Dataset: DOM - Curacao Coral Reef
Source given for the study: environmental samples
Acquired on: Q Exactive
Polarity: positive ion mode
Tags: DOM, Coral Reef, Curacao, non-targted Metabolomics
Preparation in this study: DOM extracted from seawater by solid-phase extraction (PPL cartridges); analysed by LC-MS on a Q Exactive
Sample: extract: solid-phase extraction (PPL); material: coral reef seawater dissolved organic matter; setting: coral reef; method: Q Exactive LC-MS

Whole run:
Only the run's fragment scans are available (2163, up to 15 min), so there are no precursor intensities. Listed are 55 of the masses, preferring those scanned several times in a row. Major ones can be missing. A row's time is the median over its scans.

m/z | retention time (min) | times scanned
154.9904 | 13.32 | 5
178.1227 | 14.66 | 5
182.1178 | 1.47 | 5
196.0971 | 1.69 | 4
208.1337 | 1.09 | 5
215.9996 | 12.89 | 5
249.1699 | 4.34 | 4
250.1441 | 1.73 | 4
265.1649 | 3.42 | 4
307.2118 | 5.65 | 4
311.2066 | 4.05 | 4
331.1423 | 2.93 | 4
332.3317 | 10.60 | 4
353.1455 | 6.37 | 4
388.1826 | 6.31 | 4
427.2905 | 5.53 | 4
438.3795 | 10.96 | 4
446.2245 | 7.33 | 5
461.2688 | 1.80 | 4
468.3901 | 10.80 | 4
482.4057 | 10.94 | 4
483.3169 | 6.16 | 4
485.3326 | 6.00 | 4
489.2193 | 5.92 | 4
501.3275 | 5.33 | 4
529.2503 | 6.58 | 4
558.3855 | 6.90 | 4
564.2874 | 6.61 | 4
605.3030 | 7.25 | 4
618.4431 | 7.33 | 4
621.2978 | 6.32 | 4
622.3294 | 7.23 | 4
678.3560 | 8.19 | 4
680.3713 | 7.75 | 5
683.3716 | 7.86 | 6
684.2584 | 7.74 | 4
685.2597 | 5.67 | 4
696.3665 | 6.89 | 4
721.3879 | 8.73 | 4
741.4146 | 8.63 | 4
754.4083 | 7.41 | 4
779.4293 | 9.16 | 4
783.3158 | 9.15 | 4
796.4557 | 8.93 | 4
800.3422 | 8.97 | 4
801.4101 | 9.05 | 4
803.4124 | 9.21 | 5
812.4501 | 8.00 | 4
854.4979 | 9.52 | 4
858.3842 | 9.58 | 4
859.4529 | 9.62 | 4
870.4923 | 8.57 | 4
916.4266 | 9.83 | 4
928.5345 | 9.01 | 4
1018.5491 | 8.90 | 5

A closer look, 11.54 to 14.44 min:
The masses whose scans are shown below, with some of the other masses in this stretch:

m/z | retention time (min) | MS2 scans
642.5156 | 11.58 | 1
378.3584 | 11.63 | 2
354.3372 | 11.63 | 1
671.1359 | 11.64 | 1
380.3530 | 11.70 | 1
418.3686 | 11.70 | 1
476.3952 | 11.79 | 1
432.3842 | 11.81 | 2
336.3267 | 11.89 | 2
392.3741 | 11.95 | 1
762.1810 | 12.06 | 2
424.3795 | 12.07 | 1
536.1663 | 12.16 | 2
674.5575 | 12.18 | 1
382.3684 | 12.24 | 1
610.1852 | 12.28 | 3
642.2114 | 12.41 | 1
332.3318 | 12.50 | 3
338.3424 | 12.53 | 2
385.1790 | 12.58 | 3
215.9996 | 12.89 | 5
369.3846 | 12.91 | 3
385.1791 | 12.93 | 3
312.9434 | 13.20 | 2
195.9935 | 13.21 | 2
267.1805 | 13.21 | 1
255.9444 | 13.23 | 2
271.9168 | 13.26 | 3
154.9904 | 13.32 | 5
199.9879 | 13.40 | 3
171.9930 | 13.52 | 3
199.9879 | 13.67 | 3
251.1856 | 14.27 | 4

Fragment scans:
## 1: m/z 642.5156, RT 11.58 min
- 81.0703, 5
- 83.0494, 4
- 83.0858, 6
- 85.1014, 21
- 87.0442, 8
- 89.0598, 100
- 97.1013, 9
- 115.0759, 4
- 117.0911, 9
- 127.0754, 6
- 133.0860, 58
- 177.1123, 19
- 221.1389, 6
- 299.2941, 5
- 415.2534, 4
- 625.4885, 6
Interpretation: [M+NH4]+ of C33H68O10; a weak lead is CCCCCCCCCCCCCCCOCCOCCOCCOCCOCCOCCOCCOCCOCCO or something close to it.

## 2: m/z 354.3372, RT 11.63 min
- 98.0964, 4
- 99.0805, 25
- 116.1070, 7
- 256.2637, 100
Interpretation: C22H44NO2+; most likely C22H43NO2 as [M+H]+. No structure assigned.
Candidates for C22H43NO2 [M+H]+, with the chance of each: N-(5-oxohexan-2-yl)hexadecanamide, CCCCCCCCCCCCCCCC(=O)NC(C)CCC(C)=O 19% | N-(6-oxohexyl)hexadecanamide, CCCCCCCCCCCCCCCC(=O)NCCCCCC=O 3% | other 78%

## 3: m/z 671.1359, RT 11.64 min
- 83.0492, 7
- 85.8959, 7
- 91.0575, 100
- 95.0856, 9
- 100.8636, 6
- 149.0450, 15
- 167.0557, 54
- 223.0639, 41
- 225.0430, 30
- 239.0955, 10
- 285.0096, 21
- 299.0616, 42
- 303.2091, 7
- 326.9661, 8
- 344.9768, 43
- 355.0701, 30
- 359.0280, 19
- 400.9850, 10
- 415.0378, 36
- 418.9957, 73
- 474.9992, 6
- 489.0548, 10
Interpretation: Likely siloxane background ion.

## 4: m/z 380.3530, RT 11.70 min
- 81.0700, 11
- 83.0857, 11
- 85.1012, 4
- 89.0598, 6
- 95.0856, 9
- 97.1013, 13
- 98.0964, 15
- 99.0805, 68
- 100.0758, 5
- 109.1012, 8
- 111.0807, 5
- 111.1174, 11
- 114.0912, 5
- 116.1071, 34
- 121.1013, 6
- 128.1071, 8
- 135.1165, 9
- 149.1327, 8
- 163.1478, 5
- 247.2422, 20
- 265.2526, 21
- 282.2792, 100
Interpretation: Assigned ions: 282.2792 C18H36NO+, 265.2526 C18H33O+, 247.2422 C18H31+, 116.1071 C6H14NO+, 99.0805 C6H11O+, 98.0964 C6H12N+. Ion formula probably C24H46NO2+.

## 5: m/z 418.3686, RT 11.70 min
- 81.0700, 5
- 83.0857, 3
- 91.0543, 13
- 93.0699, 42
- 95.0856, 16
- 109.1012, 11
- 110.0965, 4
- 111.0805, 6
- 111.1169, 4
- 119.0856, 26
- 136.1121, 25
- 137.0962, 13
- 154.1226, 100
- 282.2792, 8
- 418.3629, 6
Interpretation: Peaks explained: 154.1226 C9H16NO+, 93.0699 C7H9+. Ion formula probably C27H48NO2+.

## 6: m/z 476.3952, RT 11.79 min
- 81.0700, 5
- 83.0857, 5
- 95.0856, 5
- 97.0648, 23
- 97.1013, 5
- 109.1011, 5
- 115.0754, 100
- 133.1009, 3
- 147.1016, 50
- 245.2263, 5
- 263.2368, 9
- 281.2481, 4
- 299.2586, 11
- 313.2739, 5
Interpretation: Peaks explained: 147.1016 C7H15O3+, 115.0754 C6H11O2+. C26H54NO6+; most likely C26H50O6 as [M+NH4]+. No structure assigned. Likely class: Fatty Acyls.

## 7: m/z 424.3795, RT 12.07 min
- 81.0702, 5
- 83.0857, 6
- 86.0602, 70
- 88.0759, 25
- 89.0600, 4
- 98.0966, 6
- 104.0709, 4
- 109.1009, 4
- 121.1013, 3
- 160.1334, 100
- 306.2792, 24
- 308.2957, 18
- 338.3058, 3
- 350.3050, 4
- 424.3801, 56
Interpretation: Assigned product ions: 160.1334 C8H18NO2+, 88.0759 C4H10NO+, 86.0602 C4H8NO+. C26H50NO3+; most likely C26H49NO3 as [M+H]+. No structure assigned.

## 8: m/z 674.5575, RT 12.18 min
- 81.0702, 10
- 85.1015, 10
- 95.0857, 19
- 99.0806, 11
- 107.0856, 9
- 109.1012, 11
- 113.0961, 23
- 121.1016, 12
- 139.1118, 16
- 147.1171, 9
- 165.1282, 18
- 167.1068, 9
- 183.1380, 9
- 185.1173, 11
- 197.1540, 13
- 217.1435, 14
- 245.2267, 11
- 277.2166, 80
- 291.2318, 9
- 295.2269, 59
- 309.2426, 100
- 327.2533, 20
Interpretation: Assigned ions: 309.2426 C19H33O3+, 295.2269 C18H31O3+, 277.2166 C18H29O2+, 113.0961 C7H13O+. The ion is C38H76NO8+.

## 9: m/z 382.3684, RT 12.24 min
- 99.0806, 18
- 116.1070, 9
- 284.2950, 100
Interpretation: C24H48NO2+; most likely C24H47NO2 as [M+H]+. No structure assigned.

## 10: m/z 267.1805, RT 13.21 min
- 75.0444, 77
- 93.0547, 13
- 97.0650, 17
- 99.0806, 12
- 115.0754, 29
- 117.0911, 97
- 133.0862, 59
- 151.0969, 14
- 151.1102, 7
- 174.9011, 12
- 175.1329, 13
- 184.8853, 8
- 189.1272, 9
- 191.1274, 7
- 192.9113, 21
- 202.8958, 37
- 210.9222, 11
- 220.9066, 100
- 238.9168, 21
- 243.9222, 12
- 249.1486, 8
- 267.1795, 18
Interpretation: Peaks explained: 133.0862 C6H13O3+, 117.0911 C6H13O2+, 75.0444 C3H7O2+. C12H27O6+; most likely C12H26O6 as [M+H]+. No structure assigned.
Candidates for C12H26O6 [M+H]+, with the chance of each: CC(CO)OCC(C)OCC(C)OCC(O)CO 18% | 3-[2-[2-(2-hydroxypropoxy)propoxy]propoxy]propane-1,2-diol, CC(O)COC(C)COC(C)COCC(O)CO 16% | other 66%

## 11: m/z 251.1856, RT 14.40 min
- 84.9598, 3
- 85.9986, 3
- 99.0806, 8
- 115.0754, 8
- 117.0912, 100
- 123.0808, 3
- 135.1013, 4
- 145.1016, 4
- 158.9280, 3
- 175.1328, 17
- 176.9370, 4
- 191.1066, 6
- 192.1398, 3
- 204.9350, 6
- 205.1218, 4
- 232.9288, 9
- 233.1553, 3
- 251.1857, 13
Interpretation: C12H27O5+; most likely C12H26O5 as [M+H]+. No structure assigned. Likely class: Organooxygen compounds. This scan alone may not settle the call.
Candidates for C12H26O5 [M+H]+, with the chance of each: Tetrapropylene glycol, CC(O)COC(C)COC(C)COC(C)CO 11% | 3-[3-[3-(3-hydroxypropoxy)propoxy]propoxy]propan-1-ol, OCCCOCCCOCCCOCCCO 8% | CC(O)COCC(C)OC(C)COCC(C)O 4% | CC(O)COC(C)COCC(C)OCC(C)O 3% | other 74%

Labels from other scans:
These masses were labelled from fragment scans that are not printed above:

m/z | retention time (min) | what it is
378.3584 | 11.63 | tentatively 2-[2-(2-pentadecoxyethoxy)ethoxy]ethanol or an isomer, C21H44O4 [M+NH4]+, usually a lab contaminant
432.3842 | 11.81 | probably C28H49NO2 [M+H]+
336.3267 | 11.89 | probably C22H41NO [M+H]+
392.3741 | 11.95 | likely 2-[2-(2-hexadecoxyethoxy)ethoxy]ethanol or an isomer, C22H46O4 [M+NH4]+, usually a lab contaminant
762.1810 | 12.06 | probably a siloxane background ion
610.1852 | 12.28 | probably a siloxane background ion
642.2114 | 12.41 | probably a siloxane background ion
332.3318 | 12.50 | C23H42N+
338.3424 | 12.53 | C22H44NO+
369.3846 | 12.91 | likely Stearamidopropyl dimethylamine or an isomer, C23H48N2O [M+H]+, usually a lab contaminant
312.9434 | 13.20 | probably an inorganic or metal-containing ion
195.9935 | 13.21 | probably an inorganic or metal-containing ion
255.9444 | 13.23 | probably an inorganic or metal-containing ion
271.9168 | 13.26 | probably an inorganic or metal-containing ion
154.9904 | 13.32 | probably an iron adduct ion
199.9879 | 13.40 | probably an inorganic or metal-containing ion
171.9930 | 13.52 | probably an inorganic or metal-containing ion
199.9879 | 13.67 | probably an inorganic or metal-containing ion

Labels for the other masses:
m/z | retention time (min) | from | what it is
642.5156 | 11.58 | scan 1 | tentatively CCCCCCCCCCCCCCCOCCOCCOCCOCCOCCOCCOCCOCCOCCO or an isomer, C33H68O10 [M+NH4]+, usually a lab contaminant
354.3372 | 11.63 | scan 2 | probably C22H43NO2 [M+H]+
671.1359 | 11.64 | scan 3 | probably a siloxane background ion
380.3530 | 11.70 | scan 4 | tentatively C24H46NO2+
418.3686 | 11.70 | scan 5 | tentatively C27H48NO2+
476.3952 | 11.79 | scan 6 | probably C26H50O6 [M+NH4]+
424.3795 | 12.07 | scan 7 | probably C26H49NO3 [M+H]+
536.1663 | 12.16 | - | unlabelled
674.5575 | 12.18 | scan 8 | C38H76NO8+
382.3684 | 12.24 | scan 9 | probably C24H47NO2 [M+H]+
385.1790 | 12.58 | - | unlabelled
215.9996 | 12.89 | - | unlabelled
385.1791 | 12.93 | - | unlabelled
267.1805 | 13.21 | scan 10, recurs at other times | probably C12H26O6 [M+H]+ (perhaps background, or a peak's tail)
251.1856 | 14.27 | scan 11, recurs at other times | probably C12H26O5 [M+H]+ (perhaps background, or a peak's tail)